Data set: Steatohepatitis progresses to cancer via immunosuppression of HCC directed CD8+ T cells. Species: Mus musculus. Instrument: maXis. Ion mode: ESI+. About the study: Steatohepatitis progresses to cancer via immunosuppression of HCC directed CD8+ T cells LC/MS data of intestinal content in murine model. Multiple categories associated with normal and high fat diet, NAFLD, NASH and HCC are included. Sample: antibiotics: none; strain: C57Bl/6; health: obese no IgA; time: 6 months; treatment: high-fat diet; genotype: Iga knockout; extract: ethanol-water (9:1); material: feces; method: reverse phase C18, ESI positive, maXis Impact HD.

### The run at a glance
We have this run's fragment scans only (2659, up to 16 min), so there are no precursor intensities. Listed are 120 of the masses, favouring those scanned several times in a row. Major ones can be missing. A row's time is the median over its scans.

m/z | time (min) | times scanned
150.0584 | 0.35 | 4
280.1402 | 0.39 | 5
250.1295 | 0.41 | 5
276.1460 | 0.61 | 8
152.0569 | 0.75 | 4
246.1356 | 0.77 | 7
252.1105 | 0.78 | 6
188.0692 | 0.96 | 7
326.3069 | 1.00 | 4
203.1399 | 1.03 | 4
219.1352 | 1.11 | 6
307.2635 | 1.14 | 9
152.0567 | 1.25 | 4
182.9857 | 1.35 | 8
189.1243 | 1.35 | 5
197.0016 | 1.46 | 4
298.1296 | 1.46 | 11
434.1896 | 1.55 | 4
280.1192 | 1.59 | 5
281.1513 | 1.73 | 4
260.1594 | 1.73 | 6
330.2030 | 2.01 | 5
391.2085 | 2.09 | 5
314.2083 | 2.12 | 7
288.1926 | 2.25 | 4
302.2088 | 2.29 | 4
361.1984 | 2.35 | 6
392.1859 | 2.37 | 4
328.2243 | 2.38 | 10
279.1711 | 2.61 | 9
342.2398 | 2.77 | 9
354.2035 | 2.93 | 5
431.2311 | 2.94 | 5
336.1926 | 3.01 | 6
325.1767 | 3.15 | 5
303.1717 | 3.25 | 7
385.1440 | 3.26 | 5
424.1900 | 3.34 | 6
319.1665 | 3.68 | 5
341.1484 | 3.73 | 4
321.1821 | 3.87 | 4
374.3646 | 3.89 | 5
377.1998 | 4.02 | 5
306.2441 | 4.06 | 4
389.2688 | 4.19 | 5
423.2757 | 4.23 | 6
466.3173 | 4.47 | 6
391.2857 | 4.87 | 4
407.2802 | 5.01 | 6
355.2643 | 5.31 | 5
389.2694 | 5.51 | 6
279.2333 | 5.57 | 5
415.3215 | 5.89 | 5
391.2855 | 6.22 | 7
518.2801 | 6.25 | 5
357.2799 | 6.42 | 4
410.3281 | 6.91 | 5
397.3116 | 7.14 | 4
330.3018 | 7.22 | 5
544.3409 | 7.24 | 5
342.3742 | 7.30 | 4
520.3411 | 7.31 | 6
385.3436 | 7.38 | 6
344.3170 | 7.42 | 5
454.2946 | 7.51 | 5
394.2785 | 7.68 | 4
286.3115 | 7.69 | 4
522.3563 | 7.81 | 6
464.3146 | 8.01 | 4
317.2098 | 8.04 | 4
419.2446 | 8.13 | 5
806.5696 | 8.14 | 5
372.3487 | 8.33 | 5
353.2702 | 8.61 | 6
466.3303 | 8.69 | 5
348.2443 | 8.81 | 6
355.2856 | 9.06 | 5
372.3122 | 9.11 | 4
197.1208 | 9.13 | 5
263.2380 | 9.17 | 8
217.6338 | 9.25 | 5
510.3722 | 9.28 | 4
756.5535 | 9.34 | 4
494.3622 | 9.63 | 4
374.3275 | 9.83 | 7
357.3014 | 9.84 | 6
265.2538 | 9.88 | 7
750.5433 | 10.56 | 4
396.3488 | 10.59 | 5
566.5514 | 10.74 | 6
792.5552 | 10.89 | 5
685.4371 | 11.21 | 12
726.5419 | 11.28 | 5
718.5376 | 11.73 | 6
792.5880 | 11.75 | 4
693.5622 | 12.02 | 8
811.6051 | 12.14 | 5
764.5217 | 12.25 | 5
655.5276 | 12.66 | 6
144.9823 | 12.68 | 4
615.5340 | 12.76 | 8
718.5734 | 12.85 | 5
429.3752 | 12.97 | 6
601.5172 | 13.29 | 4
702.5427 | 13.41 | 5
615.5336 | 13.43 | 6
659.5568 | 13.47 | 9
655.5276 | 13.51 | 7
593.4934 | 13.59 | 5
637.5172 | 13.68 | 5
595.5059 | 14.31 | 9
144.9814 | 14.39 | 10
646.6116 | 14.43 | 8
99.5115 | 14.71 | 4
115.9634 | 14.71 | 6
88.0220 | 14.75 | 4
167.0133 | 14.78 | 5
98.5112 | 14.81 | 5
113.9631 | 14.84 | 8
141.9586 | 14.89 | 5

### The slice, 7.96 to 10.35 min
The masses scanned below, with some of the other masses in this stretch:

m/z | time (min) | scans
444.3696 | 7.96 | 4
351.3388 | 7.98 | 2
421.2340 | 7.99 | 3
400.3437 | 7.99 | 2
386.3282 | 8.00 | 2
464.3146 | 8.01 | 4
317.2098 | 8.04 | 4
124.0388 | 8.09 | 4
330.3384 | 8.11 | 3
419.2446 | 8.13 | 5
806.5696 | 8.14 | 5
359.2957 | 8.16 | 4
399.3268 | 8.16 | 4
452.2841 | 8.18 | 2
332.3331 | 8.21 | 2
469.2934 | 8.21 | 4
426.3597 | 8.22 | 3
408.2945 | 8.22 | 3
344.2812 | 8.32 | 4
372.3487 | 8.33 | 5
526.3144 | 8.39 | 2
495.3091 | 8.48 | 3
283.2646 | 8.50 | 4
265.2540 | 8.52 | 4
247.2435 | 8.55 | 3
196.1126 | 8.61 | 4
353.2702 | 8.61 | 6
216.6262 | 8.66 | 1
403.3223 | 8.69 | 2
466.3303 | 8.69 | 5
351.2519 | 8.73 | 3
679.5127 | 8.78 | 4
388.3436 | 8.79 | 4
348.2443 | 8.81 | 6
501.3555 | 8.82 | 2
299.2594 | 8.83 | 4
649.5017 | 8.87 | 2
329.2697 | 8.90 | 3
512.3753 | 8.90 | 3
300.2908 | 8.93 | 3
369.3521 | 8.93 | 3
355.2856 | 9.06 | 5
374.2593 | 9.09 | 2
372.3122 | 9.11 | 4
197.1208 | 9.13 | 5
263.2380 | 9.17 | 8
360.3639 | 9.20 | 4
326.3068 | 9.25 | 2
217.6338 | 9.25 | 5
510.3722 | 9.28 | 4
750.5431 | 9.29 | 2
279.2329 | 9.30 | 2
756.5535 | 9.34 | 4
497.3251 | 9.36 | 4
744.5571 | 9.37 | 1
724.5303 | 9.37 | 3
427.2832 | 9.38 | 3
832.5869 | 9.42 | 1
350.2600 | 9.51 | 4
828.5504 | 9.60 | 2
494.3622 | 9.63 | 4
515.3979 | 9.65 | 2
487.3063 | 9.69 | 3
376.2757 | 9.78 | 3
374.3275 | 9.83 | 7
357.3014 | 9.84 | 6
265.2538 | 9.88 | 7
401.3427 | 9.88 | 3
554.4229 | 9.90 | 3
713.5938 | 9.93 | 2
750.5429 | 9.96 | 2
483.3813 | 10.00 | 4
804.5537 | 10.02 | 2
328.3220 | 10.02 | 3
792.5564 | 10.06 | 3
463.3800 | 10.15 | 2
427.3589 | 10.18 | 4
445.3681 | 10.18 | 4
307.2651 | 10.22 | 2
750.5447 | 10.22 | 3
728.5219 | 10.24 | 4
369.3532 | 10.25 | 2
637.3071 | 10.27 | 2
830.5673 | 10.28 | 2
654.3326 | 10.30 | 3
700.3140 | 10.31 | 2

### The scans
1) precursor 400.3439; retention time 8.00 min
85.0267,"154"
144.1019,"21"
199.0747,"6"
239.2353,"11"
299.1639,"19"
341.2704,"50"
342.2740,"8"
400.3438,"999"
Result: Ion formula C23H46NO4+; adduct and structure open. A better scan would help confirm this.

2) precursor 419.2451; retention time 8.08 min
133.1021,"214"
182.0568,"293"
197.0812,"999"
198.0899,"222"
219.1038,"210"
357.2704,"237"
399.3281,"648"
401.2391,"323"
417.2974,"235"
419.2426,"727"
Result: Tentative composition C24H35O6+. A better scan would help confirm this.

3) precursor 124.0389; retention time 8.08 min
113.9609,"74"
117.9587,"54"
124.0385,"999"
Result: Ion formula C6H6NO2+; adduct and structure open. A better scan would help confirm this.

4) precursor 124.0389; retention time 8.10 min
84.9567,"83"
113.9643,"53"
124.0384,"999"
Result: Ion formula C6H6NO2+; adduct and structure open. A better scan would help confirm this.

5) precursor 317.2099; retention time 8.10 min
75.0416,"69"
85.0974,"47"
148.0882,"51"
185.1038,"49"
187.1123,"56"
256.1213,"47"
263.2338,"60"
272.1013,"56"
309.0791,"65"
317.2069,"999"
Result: Ion formula C18H30NaO3+; adduct and structure open. This ion alone may not settle the call.

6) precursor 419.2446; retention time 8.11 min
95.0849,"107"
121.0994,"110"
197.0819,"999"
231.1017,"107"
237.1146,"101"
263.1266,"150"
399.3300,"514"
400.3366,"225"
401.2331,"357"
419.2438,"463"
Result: Ion formula C24H35O6+; adduct and structure open. A better scan would help confirm this.

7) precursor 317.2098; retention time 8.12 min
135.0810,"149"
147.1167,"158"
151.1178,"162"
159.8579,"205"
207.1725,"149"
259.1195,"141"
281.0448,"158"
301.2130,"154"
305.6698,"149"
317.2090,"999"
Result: Ion formula C18H30NaO3+; adduct and structure open. This ion alone may not settle the call. Much of the strong signal is not assigned to this ion.

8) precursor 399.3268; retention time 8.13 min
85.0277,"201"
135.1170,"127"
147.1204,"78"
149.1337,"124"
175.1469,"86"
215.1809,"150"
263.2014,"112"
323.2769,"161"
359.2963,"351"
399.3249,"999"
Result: Tentative composition C27H43O2+.

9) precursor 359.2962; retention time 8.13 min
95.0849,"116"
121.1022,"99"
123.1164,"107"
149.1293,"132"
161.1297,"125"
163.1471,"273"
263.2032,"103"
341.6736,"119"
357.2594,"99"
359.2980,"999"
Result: Small ions: 123.1164 C9H15+, 95.0849 C7H11+. Formula: undetermined. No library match.

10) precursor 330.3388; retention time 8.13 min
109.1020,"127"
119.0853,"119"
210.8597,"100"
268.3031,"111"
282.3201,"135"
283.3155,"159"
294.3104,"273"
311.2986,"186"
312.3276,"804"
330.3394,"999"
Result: Mass differences fit H2O to 312.3276. Small ions: 119.0853 C9H11+. Formula: undetermined. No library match.

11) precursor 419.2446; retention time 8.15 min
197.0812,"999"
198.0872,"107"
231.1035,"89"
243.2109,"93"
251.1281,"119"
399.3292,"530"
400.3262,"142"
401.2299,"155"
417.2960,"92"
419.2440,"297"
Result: Tentative composition C24H35O6+. A better scan would help confirm this. Confidence 0.84.
Peak assignments:
- 197.0812 C10H13O4+
- 243.2109 C18H27+
- 251.1281 C14H19O4+
- 419.2440 C24H35O6+ (precursor)
Chance of each structure for C24H34O6 [M+H]+:
- 18% Mexrenoic acid, COC(=O)C1CC2=CC(=O)CCC2(C)C2CCC3(C)C(CCC3(O)CCC(=O)O)C12
- 4% CJ-13, COc1cc(OC)c2c(c1)C(CCCCCCC1CCC3(CCC(C)O3)O1)OC2=O
- 78% something else

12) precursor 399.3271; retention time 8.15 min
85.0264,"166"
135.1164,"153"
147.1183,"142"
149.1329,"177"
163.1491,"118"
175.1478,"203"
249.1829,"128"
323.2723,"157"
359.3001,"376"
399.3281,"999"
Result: Small ions: 149.1329 C11H17+, 135.1164 C10H15+. Formula: undetermined. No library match.

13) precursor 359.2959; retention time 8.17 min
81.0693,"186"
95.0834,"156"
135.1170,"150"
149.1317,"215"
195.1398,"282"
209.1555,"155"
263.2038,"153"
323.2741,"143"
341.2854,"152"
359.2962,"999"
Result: Ion formula C24H39O2+; adduct and structure open.

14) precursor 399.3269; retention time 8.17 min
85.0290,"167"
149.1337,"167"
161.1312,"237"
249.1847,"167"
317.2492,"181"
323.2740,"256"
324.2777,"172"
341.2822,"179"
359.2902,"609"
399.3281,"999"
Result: Small ions: 85.0290 C4H5O2+. Formula: undetermined. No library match.

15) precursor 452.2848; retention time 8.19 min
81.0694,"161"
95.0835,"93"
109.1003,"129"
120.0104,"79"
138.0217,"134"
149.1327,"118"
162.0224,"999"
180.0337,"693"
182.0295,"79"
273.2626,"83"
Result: Tentative composition C25H42NO4S+. A better scan would help confirm this. Confidence 0.79.
Peak assignments:
- 81.0694 C6H9+
- 109.1003 C8H13+
- 120.0104 C3H6NO2S+
- 138.0217 C3H8NO3S+
- 149.1327 C11H17+
- 162.0224 C5H8NO3S+
Chance of each structure for C25H41NO4S [M+H]+:
- 23% CC(=O)NC(CS(=O)CC=C(C)CCC=C(C)CCC=C(C)CCC=C(C)C)C(=O)O
- 77% something else

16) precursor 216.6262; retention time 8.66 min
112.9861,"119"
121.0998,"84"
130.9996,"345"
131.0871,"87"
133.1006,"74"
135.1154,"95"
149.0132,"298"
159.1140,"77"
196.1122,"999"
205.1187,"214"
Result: Formula: undetermined. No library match.

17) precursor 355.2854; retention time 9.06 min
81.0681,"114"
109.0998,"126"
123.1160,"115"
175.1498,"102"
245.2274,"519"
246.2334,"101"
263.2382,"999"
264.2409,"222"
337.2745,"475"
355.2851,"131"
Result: [M+H]+ of MG 18:2, C21H38O4; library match, given at the level the spectrum supports.
Peak assignments:
- 123.1160 C9H15+
- 245.2274 C18H29+
- 337.2745 C21H37O3+
- 355.2851 C21H39O4+ (precursor)

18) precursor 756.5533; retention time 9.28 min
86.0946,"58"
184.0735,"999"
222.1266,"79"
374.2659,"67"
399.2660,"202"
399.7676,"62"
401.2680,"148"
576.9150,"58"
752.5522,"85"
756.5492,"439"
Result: Lipid: PC 34:3 (C42H78NO8P, [M+H]+). Sum composition; the individual chains are not resolved.
Peak assignments:
- 184.0735 C5H15NO4P+
- 222.1266 C16H16N+
- 756.5492 C42H79NO8P+ (precursor)

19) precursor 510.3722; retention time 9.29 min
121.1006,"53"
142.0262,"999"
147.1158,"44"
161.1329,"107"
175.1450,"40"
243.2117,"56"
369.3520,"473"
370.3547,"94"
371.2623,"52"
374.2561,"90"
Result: C29H52NO4P, [M+H]+: CC(C)CCCC(C)C1CCC2C3CC=C4CC(OP(=O)(O)OCCN)CCC4(C)C3CCC12C or an isomer (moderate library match).
Peak assignments:
- 121.1006 C9H13+
- 142.0262 C2H9NO4P+
- 147.1158 C11H15+
- 161.1329 C12H17+
- 243.2117 C18H27+
- 369.3520 C27H45+

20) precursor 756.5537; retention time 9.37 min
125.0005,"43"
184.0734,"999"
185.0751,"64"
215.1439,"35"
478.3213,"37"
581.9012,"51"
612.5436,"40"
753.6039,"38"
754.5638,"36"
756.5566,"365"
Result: phosphatidylcholine; PC 34:3; C42H78NO8P; [M+H]+.
Peak assignments:
- 125.0005 C2H6O4P+
- 184.0734 C5H15NO4P+
- 756.5566 C42H79NO8P+ (precursor)

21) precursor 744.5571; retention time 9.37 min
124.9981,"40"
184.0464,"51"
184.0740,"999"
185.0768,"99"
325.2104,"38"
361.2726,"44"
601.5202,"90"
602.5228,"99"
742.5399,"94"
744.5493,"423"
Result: Ion formula C41H79NO8P+; adduct and structure open. Confidence 0.96. Class: Glycerophospholipids. A better scan would help confirm this.
Peak assignments:
- 184.0740 C5H15NO4P+
- 361.2726 C23H37O3+
- 601.5202 C39H69O4+
- 744.5493 C41H79NO8P+ (precursor)

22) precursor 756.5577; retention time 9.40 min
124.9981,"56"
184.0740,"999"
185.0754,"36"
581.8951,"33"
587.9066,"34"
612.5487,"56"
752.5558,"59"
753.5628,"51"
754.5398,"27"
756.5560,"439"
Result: Fragments are those of a phosphatidylcholine. Mass fits PC 34:3, C42H78NO8P, as [M+H]+.
Peak assignments:
- 184.0740 C5H15NO4P+
- 612.5487 C37H75NO3P+
- 756.5560 C42H79NO8P+ (precursor)

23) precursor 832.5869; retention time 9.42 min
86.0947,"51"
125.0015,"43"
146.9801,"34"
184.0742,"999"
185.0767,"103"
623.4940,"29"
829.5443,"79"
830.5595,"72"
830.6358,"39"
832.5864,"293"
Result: Ion formula C46H84NNaO8P+; adduct and structure open. This ion alone may not settle the call.

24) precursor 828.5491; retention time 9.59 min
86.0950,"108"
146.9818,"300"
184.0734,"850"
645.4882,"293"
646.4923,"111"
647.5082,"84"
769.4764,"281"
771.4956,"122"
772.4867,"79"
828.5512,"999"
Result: Tentative composition C46H80NNaO8P+. Confidence 0.63. Class: Glycerophospholipids.
Peak assignments:
- 146.9818 C2H5NaO4P+
- 769.4764 C43H71NaO8P+
- 772.4867 C42H72NNaO8P+
- 828.5512 C46H80NNaO8P+ (precursor)

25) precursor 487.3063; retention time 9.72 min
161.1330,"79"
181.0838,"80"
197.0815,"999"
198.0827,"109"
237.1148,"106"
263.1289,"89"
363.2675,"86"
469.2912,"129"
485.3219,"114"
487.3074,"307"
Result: Ion formula C29H43O6+; adduct and structure open. Confidence 0.95.
Peak assignments:
- 161.1330 C12H17+
- 197.0815 C10H13O4+
- 263.1289 C15H19O4+
- 363.2675 C26H35O+
- 487.3074 C29H43O6+ (precursor)

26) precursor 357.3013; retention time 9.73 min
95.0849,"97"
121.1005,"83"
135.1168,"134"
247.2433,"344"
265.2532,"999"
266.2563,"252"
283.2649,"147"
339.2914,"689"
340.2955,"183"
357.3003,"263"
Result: Lipid MG 18:1 (C21H40O4, [M+H]+), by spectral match. The chain is known only by its carbons and double bonds. Belongs to monoacylglycerol.
Peak assignments:
- 95.0849 C7H11+
- 121.1005 C9H13+
- 135.1168 C10H15+
- 265.2532 C18H33O+
- 357.3003 C21H41O4+ (precursor)

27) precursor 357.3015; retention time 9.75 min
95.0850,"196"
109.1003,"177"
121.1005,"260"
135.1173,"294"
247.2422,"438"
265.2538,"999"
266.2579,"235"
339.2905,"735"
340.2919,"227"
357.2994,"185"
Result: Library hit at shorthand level: MG 18:1 | C21H40O4 | [M+H]+. Double-bond position and branching are not determined.
Peak assignments:
- 95.0850 C7H11+
- 109.1003 C8H13+
- 121.1005 C9H13+
- 135.1173 C10H15+
- 247.2422 C18H31+
- 339.2905 C21H39O3+
- 357.2994 C21H41O4+ (precursor)

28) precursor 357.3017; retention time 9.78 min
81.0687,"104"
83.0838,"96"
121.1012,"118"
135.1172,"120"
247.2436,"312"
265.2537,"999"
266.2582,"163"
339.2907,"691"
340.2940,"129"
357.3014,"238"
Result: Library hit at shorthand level: MG 18:1 | C21H40O4 | [M+H]+. Double-bond position and branching are not determined. (monoacylglycerol).
Peak assignments:
- 121.1012 C9H13+
- 135.1172 C10H15+
- 265.2537 C18H33O+
- 339.2907 C21H39O3+
- 357.3014 C21H41O4+ (precursor)

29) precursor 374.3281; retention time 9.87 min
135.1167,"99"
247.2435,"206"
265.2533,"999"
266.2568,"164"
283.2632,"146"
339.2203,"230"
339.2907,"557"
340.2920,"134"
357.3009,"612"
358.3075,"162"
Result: Comes out with scan 26, and together they fit one molecule, C21H40O4, as [M+H]+ there and [M+NH4]+ here. [M+NH4]+ of MG 18:1, C21H40O4. Confidence 0.92.
Peak assignments:
- 135.1167 C10H15+
- 265.2533 C18H33O+
- 283.2632 C18H35O2+
- 339.2907 C21H39O3+
- 357.3009 C21H41O4+

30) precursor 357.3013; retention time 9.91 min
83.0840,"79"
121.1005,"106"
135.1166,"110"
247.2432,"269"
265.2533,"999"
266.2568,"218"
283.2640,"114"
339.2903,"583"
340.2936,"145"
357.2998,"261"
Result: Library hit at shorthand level: MG 18:1 | C21H40O4 | [M+H]+. The chain is known only by its carbons and double bonds.
Peak assignments:
- 121.1005 C9H13+
- 135.1166 C10H15+
- 265.2533 C18H33O+
- 283.2640 C18H35O2+
- 339.2903 C21H39O3+
- 357.2998 C21H41O4+ (precursor)

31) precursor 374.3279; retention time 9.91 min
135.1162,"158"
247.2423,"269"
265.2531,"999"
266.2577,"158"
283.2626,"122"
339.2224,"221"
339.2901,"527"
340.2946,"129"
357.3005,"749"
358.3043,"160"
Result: Comes out with scan 26, and the two masses fit one molecule, C21H40O4, as [M+H]+ there and [M+NH4]+ here. [M+NH4]+ of MG 18:1, C21H40O4. Confidence 0.93.
Peak assignments:
- 135.1162 C10H15+
- 247.2423 C18H31+
- 265.2531 C18H33O+
- 283.2626 C18H35O2+
- 339.2901 C21H39O3+
- 357.3005 C21H41O4+

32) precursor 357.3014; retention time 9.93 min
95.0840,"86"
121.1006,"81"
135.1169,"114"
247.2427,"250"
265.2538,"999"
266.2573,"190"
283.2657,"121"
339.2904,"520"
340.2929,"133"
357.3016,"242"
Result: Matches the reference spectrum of MG 18:1: C21H40O4, ion [M+H]+. Double-bond position and branching are not determined. Compound class: monoacylglycerol.
Peak assignments:
- 121.1006 C9H13+
- 135.1169 C10H15+
- 247.2427 C18H31+
- 265.2538 C18H33O+
- 339.2904 C21H39O3+
- 357.3016 C21H41O4+ (precursor)

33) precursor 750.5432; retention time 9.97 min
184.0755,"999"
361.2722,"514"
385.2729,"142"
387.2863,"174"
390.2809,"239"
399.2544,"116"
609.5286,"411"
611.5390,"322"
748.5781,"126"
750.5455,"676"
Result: Ion formula C43H77NO7P+; adduct and structure open. Confidence 0.94.
Peak assignments:
- 184.0755 C12H10NO+
- 361.2722 C23H37O3+
- 390.2809 C27H36NO+
- 399.2544 C25H35O4+
- 611.5390 C41H71O3+
- 750.5455 C43H77NO7P+ (precursor)

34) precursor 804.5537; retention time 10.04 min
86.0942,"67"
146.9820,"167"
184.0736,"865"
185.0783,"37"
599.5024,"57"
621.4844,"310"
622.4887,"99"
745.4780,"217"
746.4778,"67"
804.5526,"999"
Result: Ion formula C44H80NNaO8P+; adduct and structure open. Confidence 0.98. Class: Glycerophospholipids.
Peak assignments:
- 146.9820 C2H5NaO4P+
- 745.4780 C41H71NaO8P+
- 804.5526 C44H80NNaO8P+ (precursor)

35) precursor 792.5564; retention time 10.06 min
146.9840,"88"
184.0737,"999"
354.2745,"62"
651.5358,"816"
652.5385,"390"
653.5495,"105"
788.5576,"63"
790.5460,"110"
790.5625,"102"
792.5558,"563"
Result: Ion formula C45H79NO8P+; adduct and structure open. Confidence 0.98. Class: Glycerophospholipids.
Peak assignments:
- 146.9840 C4H4O4P+
- 184.0737 C5H15NO4P+
- 651.5358 C43H71O4+
- 653.5495 C43H73O4+
- 792.5558 C45H79NO8P+ (precursor)

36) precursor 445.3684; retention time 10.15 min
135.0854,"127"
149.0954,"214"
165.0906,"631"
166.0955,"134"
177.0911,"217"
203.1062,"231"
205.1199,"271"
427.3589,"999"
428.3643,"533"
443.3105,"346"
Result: Ion formula C29H49O3+; adduct and structure open. Confidence 0.98. Class: Prenol lipids.
Peak assignments:
- 149.0954 C10H13O+
- 165.0906 C10H13O2+
- 177.0911 C11H13O2+
- 203.1062 C13H15O2+
- 427.3589 C29H47O2+
- 428.3643 C29H48O2+•

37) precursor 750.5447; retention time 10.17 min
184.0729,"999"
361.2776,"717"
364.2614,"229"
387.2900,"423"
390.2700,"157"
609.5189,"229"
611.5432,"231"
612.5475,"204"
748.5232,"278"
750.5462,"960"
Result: Ion formula C43H77NO7P+; adduct and structure open. Confidence 0.97. Class: Glycerophospholipids.
Peak assignments:
- 184.0729 C5H15NO4P+
- 361.2776 C26H35N+•
- 364.2614 C18H39NO4P+
- 387.2900 C25H39O3+
- 750.5462 C43H77NO7P+ (precursor)

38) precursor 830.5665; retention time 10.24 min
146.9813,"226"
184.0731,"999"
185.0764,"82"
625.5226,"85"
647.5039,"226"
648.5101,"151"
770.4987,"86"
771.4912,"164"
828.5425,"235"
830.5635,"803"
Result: Ion formula C46H82NNaO8P+; adduct and structure open. Confidence 0.91. Class: Glycerophospholipids. A better scan would help confirm this.
Peak assignments:
- 146.9813 C2H5NaO4P+
- 771.4912 C43H73NaO8P+
- 830.5635 C46H82NNaO8P+ (precursor)

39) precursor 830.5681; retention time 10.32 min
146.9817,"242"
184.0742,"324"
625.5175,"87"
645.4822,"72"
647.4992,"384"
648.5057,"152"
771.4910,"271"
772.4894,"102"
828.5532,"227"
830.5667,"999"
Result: [M+Na]+ of PC 38:5, C46H82NO8P. Confidence 0.92.
Peak assignments:
- 146.9817 C2H5NaO4P+
- 648.5057 C37H72NNaO4P+
- 771.4910 C43H73NaO8P+
- 772.4894 C42H72NNaO8P+
- 830.5667 C46H82NNaO8P+ (precursor)

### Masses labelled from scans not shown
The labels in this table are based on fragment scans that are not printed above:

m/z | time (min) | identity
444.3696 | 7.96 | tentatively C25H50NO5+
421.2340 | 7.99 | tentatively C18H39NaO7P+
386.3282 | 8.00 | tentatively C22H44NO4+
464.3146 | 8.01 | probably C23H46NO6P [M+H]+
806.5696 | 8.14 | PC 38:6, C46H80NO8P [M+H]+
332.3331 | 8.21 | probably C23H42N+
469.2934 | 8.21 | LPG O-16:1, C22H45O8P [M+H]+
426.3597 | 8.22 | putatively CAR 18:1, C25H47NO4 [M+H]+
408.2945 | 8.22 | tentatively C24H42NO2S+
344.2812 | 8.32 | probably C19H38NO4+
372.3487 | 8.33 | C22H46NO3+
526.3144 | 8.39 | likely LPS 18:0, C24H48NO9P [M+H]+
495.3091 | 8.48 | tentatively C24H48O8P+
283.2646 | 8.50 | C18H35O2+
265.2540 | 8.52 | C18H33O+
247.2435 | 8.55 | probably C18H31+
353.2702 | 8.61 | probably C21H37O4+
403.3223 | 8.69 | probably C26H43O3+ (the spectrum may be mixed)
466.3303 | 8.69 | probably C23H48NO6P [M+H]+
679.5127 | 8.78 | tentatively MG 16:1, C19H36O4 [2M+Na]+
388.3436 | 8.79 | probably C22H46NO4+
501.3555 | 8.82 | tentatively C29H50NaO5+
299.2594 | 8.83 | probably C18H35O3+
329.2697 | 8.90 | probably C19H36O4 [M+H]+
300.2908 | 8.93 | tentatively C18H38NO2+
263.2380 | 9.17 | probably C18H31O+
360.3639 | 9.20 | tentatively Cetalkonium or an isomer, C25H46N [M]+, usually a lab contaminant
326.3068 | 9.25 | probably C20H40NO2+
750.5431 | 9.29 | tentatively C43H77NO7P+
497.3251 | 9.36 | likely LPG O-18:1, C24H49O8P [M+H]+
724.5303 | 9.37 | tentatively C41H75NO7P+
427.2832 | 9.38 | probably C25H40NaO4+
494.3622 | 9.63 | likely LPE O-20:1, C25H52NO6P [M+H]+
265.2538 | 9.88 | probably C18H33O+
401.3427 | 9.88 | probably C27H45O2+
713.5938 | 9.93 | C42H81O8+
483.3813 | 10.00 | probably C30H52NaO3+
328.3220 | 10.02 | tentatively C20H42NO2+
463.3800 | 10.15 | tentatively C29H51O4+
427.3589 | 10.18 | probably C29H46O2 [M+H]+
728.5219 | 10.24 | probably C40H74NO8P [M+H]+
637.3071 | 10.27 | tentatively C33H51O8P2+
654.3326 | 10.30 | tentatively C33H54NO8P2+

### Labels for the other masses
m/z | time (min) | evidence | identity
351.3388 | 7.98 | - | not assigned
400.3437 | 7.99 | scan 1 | probably C23H46NO4+
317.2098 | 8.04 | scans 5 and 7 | probably C18H30NaO3+
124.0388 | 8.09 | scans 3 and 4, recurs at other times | probably C6H6NO2+ (perhaps background, or a peak's tail)
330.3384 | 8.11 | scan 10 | not assigned
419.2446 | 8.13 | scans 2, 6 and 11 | tentatively C24H35O6+
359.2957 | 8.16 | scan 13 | probably C24H39O2+
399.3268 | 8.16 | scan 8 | tentatively C27H43O2+
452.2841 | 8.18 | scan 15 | tentatively C25H42NO4S+
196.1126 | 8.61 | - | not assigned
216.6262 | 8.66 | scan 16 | not assigned
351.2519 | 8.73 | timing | probably [M+Na]+ of the molecule that gives 679.5127 (tentatively MG 16:1)
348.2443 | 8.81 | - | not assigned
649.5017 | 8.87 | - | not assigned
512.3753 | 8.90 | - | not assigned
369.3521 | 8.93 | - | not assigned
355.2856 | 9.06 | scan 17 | putatively MG 18:2, C21H38O4 [M+H]+
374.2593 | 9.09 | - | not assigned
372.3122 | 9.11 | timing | probably [M+NH4]+ of the molecule that gives 355.2856 (putatively MG 18:2)
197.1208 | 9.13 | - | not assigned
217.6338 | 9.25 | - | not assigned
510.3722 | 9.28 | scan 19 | tentatively CC(C)CCCC(C)C1CCC2C3CC=C4CC(OP(=O)(O)OCCN)CCC4(C)C3CCC12C or an isomer, C29H52NO4P [M+H]+
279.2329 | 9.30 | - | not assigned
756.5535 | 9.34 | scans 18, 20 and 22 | PC 34:3, C42H78NO8P [M+H]+
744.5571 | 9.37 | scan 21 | probably C41H79NO8P+
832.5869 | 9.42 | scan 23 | probably C46H84NNaO8P+
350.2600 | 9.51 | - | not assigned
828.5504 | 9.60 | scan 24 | tentatively C46H80NNaO8P+
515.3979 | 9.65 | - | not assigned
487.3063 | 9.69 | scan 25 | C29H43O6+
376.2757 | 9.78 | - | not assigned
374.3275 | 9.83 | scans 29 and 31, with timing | probably [M+NH4]+ of the molecule that gives 357.3014 (putatively MG 18:1)
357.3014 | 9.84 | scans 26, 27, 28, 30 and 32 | putatively MG 18:1, C21H40O4 [M+H]+
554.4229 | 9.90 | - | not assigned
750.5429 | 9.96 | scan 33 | C43H77NO7P+
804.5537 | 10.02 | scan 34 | C44H80NNaO8P+
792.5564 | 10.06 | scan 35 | C45H79NO8P+
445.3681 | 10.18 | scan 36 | C29H49O3+
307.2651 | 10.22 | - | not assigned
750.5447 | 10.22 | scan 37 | C43H77NO7P+
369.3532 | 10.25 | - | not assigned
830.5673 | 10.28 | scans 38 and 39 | PC 38:5, C46H82NO8P [M+Na]+
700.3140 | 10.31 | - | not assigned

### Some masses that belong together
- At 8.78 min, 2 masses probably come from one molecule, tentatively MG 16:1 (C19H36O4): 679.5127 [2M+Na]+ and 351.2519 [M+Na]+.
- At 9.06 min, 2 masses probably come from one molecule, putatively MG 18:2 (C21H38O4): 355.2856 [M+H]+ and 372.3122 [M+NH4]+.
- At 9.84 min, 2 masses probably come from one molecule, putatively MG 18:1 (C21H40O4): 357.3014 [M+H]+ and 374.3275 [M+NH4]+.